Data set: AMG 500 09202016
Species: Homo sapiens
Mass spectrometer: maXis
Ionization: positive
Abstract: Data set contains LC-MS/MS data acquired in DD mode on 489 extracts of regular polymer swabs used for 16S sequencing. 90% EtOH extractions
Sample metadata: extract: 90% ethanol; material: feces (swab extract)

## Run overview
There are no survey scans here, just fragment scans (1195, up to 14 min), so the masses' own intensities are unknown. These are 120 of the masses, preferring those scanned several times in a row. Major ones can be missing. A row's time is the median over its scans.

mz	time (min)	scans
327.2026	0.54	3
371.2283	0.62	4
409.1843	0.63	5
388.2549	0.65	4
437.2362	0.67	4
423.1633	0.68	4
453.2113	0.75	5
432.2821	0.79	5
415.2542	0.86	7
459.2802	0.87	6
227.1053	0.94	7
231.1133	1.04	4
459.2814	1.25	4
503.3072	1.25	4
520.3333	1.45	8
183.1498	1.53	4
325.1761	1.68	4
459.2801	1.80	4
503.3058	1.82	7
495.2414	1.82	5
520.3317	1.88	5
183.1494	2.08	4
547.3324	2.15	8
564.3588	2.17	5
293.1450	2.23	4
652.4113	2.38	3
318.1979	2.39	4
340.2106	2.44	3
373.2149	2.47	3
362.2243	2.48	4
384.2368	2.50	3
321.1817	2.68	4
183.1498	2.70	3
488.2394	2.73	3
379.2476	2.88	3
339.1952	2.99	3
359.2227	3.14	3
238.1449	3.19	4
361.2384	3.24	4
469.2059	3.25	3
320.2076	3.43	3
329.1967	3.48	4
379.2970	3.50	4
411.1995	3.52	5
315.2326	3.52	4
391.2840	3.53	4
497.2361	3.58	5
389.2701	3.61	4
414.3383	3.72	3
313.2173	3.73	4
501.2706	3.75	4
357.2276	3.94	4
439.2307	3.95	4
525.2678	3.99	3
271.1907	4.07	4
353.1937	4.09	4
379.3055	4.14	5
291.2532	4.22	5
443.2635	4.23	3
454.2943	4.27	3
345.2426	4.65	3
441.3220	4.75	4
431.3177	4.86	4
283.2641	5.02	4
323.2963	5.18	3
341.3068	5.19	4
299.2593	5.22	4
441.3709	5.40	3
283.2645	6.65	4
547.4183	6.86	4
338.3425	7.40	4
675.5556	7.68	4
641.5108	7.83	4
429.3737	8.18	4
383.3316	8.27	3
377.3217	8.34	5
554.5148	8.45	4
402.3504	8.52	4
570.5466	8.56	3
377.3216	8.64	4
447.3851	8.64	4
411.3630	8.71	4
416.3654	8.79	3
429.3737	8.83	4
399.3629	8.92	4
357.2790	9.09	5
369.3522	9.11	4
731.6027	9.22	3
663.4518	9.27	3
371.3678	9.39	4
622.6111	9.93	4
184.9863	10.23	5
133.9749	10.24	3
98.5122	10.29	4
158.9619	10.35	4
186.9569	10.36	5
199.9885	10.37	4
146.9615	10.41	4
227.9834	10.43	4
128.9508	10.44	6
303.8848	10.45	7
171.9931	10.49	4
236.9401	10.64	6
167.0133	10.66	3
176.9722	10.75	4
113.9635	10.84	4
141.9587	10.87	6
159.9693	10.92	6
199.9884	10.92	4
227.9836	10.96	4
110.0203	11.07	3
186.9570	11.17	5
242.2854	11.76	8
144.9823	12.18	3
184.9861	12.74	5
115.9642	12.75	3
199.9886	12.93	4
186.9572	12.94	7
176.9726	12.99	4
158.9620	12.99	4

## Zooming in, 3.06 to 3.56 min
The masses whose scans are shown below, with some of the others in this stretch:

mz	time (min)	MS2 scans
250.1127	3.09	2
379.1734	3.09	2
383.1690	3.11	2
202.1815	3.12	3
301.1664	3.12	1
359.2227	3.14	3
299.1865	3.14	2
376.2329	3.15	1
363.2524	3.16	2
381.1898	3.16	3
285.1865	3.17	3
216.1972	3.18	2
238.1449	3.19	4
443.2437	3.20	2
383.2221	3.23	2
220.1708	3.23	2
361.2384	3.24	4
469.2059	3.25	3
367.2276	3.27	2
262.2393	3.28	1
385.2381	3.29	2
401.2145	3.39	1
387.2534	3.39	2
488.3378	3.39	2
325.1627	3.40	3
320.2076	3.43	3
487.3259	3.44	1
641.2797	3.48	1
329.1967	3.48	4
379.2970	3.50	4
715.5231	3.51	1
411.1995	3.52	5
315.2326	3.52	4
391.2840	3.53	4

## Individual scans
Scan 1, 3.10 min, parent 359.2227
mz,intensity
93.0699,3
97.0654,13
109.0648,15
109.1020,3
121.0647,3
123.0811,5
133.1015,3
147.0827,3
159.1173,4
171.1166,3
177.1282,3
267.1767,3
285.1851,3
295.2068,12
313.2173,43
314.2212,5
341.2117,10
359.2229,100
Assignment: Peaks explained: 313.2173 C21H29O2+, 109.0648 C7H9O+. The ion is C22H31O4+. (p = 1.00)

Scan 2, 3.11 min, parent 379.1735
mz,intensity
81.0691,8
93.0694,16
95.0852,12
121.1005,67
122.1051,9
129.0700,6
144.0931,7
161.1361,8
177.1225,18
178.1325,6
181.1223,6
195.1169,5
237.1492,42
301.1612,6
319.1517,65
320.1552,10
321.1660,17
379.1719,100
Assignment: Assigned product ions: 321.1660 C16H26NaO5+, 237.1492 C14H21O3+, 95.0852 C7H11+, 93.0694 C7H9+. Ion C18H28NaO7+, likely [M+Na]+ of C18H28O7; structure open. (p = 0.94) Likely class: Carboxylic acids and derivatives.

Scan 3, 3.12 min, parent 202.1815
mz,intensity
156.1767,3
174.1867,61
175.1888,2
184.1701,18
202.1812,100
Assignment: Ion C11H24NO2+, likely [M+H]+ of C11H23NO2; structure open. (p = 0.97).
Structure candidates for C11H23NO2 [M+H]+, most likely first: 0.18 CCCCCCCCN(C=O)CCO (in silico); 0.82 other

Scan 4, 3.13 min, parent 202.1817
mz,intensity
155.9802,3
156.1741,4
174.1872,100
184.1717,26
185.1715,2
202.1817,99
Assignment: Ion C11H24NO2+, likely [M+H]+ of C11H23NO2; structure open. (p = 0.97).
Structure candidates for C11H23NO2 [M+H]+, most likely first: 0.18 CCCCCCCCN(C=O)CCO (in silico); 0.82 other

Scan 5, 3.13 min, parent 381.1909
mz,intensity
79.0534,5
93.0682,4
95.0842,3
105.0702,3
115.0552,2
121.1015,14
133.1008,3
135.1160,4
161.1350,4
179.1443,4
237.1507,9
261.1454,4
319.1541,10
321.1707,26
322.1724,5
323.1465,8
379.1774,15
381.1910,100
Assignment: Fragment formulas: 237.1507 C14H21O3+, 179.1443 C12H19O+, 121.1015 C9H13+. Ion C18H30NaO7+, likely [M+Na]+ of C18H30O7; structure open. (p = 0.96).
Structure candidates for C18H30O7 [M+Na]+, most likely first: 0.16 2-[6-(2,4-diacetyloxybutyl)-3-methyloxan-2-yl]ethyl acetate, CC(=O)OCCC(CC1CCC(C)C(CCOC(C)=O)O1)OC(C)=O; 0.84 other

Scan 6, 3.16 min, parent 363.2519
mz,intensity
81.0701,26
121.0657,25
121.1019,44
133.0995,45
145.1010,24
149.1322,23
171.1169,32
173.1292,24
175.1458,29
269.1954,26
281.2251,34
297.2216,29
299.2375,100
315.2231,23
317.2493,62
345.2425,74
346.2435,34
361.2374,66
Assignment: Neutral losses: H2O to 345.2425, CH2O2 + H2O to 299.2375. Assigned ions: 345.2425 C22H33O3+, 299.2375 C21H31O+. Tentative composition C22H35O4+. (p = 0.88).
Structure candidates for C22H34O4 [M+H]+, most likely first: 0.12 CC(C(=O)O)C1CCC2C3CCC4CC(=O)CCC4(C)C3C(O)CC12C; 0.07 CC(C(=O)O)C1CCC2C3CC(=O)C4CC(O)CCC4(C)C3CCC12C (in silico); 0.06 C=C1C(O)CC(O)CC1CC=C1CCCC2(C)C1CCC2C(C)C(=O)O; 0.75 other

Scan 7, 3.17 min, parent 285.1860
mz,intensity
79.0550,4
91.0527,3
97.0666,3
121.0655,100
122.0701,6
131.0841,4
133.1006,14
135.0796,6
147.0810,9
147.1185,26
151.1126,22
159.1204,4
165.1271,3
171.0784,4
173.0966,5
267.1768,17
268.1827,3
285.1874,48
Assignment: Neutral formula C19H24O2 ([M+H]+); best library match Androsta-1,4-Dien-3,17-Dione, SMILES CC12C=CC(=O)C=C1CCC1C2CCC2(C)C(=O)CCC12. No standard was run, so an isomer is possible. Compound class: Lipids and lipid-like molecules / Steroids and steroid derivatives.

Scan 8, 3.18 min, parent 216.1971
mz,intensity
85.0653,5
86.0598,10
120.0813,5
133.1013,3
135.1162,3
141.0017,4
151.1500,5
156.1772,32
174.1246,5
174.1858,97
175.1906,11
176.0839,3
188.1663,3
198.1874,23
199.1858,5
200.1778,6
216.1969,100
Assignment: Fragments: 198.1874 C12H24NO+, 174.1858 C10H24NO+, 151.1500 C11H19+, 86.0598 C4H8NO+, 85.0653 C5H9O+. Ion C12H26NO2+, likely [M+H]+ of C12H25NO2; structure open. (p = 0.96). Likely class: Carboxylic acids and derivatives.
Structure candidates for C12H25NO2 [M+H]+, most likely first: 0.20 CCCCCCCCN(CCO)C(C)=O (in silico); 0.80 other

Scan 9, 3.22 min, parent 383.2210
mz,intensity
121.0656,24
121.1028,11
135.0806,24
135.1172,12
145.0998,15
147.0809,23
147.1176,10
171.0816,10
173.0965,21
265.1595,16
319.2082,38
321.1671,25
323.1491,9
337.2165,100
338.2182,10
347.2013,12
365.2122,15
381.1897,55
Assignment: The ion is C24H31O4+. (p = 0.98).
Structure candidates, most likely first: 0.10 CC(C=CC(=O)O)C1CCC2C3C(O)CC4=CC(=O)C=CC4(C)C3CC(O)C12C as [M+H-H2O]+; 0.09 CC(C=CC(=O)O)C1CCC2C3CCC4=CC(=O)C=CC4(C)C3CC(=O)C12C as [M+H]+ (in silico); 0.81 other

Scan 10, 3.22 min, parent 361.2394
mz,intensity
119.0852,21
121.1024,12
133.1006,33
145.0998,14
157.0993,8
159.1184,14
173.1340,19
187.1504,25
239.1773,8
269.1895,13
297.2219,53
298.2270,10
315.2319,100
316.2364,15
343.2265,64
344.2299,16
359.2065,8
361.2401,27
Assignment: Fragment formulas: 343.2265 C22H31O3+, 315.2319 C21H31O2+, 297.2219 C21H29O+, 133.1006 C10H13+. Ion C22H33O4+, likely [M+H]+ of C22H32O4; structure open. (p = 0.92).
Structure candidates for C22H32O4 [M+H]+, most likely first: 0.19 CC(C(=O)O)C1CCC2C3CCC4CC5CCC4(C)C3(O5)C(=O)CC12C; 0.06 CC(C(=O)O)C1CCC2C3CCC4CC(=O)CCC4(C)C3C(=O)CC12C; 0.05 CC(C(=O)O)C1CCC2C3CCC4CC(O)CCC4(C)C3=CC(=O)C12C; 0.70 other

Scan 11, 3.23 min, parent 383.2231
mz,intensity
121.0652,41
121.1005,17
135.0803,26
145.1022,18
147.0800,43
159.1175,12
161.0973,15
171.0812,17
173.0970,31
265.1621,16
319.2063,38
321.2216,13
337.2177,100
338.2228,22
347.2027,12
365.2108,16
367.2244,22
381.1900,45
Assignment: Appears at about the same time as scan 10, and together they fit one molecule, C22H32O4, as [M+H]+ there and [M+Na]+ here. Without that clue: Assigned ions: 337.2177 C23H29O2+, 147.0800 C10H11O+. The ion is C24H31O4+. (p = 0.98). Likely class: Steroids and steroid derivatives.
Structure candidates, most likely first: 0.10 CC(C=CC(=O)O)C1CCC2C3C(O)CC4=CC(=O)C=CC4(C)C3CC(O)C12C as [M+H-H2O]+; 0.09 CC(C=CC(=O)O)C1CCC2C3CCC4=CC(=O)C=CC4(C)C3CC(=O)C12C as [M+H]+ (in silico); 0.81 other

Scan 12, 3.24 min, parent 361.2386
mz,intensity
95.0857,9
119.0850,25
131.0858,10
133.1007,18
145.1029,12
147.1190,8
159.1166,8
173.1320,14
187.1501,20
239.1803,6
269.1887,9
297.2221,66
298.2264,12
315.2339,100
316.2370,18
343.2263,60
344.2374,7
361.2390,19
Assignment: Peaks explained: 315.2339 C21H31O2+, 297.2221 C21H29O+. Ion C22H33O4+, likely [M+H]+ of C22H32O4; structure open. (p = 0.94).
Structure candidates for C22H32O4 [M+H]+, most likely first: 0.19 CC(C(=O)O)C1CCC2C3CCC4CC5CCC4(C)C3(O5)C(=O)CC12C; 0.06 CC(C(=O)O)C1CCC2C3CCC4CC(=O)CCC4(C)C3C(=O)CC12C; 0.05 CC(C(=O)O)C1CCC2C3CCC4CC(O)CCC4(C)C3=CC(=O)C12C; 0.70 other

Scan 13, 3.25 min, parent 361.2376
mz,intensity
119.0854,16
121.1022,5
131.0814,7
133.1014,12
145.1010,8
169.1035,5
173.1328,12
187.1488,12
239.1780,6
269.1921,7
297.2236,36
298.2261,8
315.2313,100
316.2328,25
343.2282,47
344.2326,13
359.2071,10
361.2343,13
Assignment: Assigned product ions: 343.2282 C22H31O3+, 315.2313 C21H31O2+. The ion is C22H33O4+. (p = 1.00)

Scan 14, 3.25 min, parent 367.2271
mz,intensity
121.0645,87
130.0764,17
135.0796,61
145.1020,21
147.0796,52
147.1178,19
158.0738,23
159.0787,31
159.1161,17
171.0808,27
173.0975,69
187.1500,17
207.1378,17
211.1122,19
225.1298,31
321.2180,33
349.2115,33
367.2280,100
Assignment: Assigned ions: 173.0975 C12H13O+, 147.0796 C10H11O+, 135.0796 C9H11O+, 121.0645 C8H9O+. The ion is C24H31O3+. (p = 1.00) Likely class: Steroids and steroid derivatives.

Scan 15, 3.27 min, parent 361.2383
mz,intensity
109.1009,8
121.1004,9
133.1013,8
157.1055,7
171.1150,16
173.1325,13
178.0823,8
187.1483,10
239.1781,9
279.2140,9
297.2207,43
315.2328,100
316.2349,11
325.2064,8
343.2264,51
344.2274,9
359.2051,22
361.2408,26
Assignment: Ion C22H33O4+, likely [M+H]+ of C22H32O4; structure open. (p = 0.91).
Structure candidates for C22H32O4 [M+H]+, most likely first: 0.10 CC(C(=O)O)C1CCC2C3CCC4CC5CCC4(C)C3(O5)C(=O)CC12C; 0.03 CC(=O)C1(O)CCC2C3CC=C4CC(OC=O)CCC4(C)C3CCC21C; 0.03 CC(=O)C1(C(=O)O)CCC2C3CC=C4CC(O)CCC4(C)C3CCC21C; 0.84 other

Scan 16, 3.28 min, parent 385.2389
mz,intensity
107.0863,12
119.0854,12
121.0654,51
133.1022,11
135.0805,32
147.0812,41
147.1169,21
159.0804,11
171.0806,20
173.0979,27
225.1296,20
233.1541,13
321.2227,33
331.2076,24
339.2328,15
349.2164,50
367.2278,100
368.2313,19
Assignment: Ion C24H33O4+, likely [M+H]+ of C24H32O4; structure open. (p = 0.94).
Structure candidates for C24H32O4 [M+H]+, most likely first: 0.29 CC(CCC(=O)O)C1CCC2C3CCC4=CC(=O)C=CC4(C)C3CC(=O)C12C; 0.07 CC12C=CC(=O)C=C1CCC1C2CCC2(C)C1C1CCC1C2(O)CCC(=O)O; 0.64 other

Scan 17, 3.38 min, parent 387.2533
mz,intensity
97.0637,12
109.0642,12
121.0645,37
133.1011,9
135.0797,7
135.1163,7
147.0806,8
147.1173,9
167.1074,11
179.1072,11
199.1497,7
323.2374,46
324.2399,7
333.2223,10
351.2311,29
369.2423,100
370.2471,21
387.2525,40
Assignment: Assigned ions: 369.2423 C24H33O3+, 351.2311 C24H31O2+, 323.2374 C23H31O+, 121.0645 C8H9O+. The ion is C24H35O4+. (p = 1.00) Likely class: Steroids and steroid derivatives.

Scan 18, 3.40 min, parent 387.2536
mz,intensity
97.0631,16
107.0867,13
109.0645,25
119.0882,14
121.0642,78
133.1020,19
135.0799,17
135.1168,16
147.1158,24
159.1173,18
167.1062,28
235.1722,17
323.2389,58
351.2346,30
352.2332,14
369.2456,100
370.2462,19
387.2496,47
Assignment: Ion C24H35O4+, likely [M+H]+ of C24H34O4; structure open. (p = 0.92) Likely class: Steroids and steroid derivatives.

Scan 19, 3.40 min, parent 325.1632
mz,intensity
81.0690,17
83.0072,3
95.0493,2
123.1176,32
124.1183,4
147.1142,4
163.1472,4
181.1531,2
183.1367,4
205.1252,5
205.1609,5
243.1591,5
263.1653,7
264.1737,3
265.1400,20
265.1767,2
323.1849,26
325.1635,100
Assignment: Peaks explained: 265.1400 C13H22NaO4+, 205.1609 C14H21O+, 123.1176 C9H15+. Ion C15H26NaO6+, likely [M+Na]+ of C15H26O6; structure open. (p = 0.95).
Structure candidates for C15H26O6 [M+Na]+, most likely first: 0.08 2,2-bis(acetyloxymethyl)heptyl acetate, CCCCCC(COC(C)=O)(COC(C)=O)COC(C)=O; 0.08 (3,6-diacetyloxy-2,4-dimethylheptyl) acetate, CC(=O)OCC(C)C(OC(C)=O)C(C)CC(C)OC(C)=O; 0.84 other

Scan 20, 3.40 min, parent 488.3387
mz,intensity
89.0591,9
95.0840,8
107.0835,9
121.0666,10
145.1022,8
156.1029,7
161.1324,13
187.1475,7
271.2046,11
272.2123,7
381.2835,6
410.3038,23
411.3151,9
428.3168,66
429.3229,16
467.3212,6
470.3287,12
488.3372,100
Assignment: Fragments: 428.3168 C27H42NO3+, 410.3038 C27H40NO2+, 161.1324 C12H17+. Tentative composition C29H46NO5+. (p = 0.84)

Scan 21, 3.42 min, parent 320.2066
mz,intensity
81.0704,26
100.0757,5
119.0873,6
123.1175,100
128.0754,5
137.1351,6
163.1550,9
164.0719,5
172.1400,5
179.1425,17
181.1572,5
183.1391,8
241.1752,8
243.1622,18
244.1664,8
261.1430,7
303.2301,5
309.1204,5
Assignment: Appears at about the same time as scan 19, and the two masses fit one molecule, C15H26O6, as [M+Na]+ there and [M+NH4]+ here. That would make the ion C15H30NO6+.

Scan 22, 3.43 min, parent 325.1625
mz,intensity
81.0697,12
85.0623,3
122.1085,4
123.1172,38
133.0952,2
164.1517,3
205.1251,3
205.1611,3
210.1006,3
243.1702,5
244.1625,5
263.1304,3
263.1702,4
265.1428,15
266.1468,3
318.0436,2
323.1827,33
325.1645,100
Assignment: Ion C15H26NaO6+, likely [M+Na]+ of C15H26O6; structure open. (p = 0.91).
Structure candidates for C15H26O6 [M+Na]+, most likely first: 0.08 2,2-bis(acetyloxymethyl)heptyl acetate, CCCCCC(COC(C)=O)(COC(C)=O)COC(C)=O; 0.08 (3,6-diacetyloxy-2,4-dimethylheptyl) acetate, CC(=O)OCC(C)C(OC(C)=O)C(C)CC(C)OC(C)=O; 0.84 other

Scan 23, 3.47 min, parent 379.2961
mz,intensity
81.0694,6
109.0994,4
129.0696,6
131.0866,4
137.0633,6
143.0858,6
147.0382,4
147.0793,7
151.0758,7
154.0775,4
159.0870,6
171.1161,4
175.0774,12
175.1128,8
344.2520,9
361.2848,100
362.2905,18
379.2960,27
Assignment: Fragment formulas: 361.2848 C22H37N2O2+, 175.0774 C11H11O2+. Ion C22H39N2O3+, likely [M+H]+ of C22H38N2O3; structure open. (p = 0.75)

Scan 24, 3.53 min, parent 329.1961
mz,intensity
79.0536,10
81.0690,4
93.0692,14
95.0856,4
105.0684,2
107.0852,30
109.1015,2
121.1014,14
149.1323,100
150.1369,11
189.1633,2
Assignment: Fragments: 149.1323 C11H17+, 121.1014 C9H13+, 107.0852 C8H11+, 93.0692 C7H9+. Ion C17H29O6+, likely [M+H]+ of C17H28O6; structure open. (p = 0.90) Likely class: Carboxylic acids and derivatives.

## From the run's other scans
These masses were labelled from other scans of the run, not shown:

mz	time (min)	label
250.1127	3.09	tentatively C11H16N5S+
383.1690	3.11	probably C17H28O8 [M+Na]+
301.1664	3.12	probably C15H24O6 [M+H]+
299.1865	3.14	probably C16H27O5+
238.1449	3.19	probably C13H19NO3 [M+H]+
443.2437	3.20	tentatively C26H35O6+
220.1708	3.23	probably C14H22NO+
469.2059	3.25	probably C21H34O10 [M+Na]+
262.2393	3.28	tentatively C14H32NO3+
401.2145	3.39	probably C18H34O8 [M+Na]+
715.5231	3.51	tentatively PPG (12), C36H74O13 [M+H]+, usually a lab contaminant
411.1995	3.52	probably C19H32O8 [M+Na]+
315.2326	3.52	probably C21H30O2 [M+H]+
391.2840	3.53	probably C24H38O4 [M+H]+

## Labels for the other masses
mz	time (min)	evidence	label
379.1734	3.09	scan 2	probably C18H28O7 [M+Na]+
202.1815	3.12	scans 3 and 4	probably C11H23NO2 [M+H]+
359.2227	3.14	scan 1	C22H31O4+
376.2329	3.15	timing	probably [M+NH4]+ of the molecule that gives 381.1898 (C18H30O7)
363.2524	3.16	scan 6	tentatively C22H35O4+
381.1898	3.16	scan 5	probably C18H30O7 [M+Na]+
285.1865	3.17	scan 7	putatively Androsta-1,4-Dien-3,17-Dione, C19H24O2 [M+H]+
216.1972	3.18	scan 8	probably C12H25NO2 [M+H]+
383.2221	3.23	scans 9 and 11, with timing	C24H31O4+, though it may just be [M+Na]+ of the molecule that gives 361.2384 (C22H32O4)
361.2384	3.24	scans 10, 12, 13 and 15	probably C22H32O4 [M+H]+
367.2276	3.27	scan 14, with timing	probably [M+H-H2O]+ of the molecule that gives 385.2381 (C24H32O4)
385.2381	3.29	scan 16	probably C24H32O4 [M+H]+
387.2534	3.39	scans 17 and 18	probably C24H34O4 [M+H]+
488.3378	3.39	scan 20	tentatively C29H46NO5+
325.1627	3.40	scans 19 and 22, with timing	probably [M+Na]+ of the molecule that gives 320.2076 (C15H26O6)
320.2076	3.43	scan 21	probably C15H26O6 [M+NH4]+
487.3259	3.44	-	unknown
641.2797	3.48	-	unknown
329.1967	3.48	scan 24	probably C17H28O6 [M+H]+
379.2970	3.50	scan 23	probably C22H38N2O3 [M+H]+

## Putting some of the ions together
- At 3.16 min, 2 masses probably come from one molecule, C18H30O7: 381.1898 [M+Na]+ and 376.2329 [M+NH4]+.
- At 3.29 min, 2 masses probably come from one molecule, C24H32O4: 385.2381 [M+H]+ and 367.2276 [M+H-H2O]+.
- At 3.43 min, 2 masses probably come from one molecule, C15H26O6: 320.2076 [M+NH4]+ and 325.1627 [M+Na]+.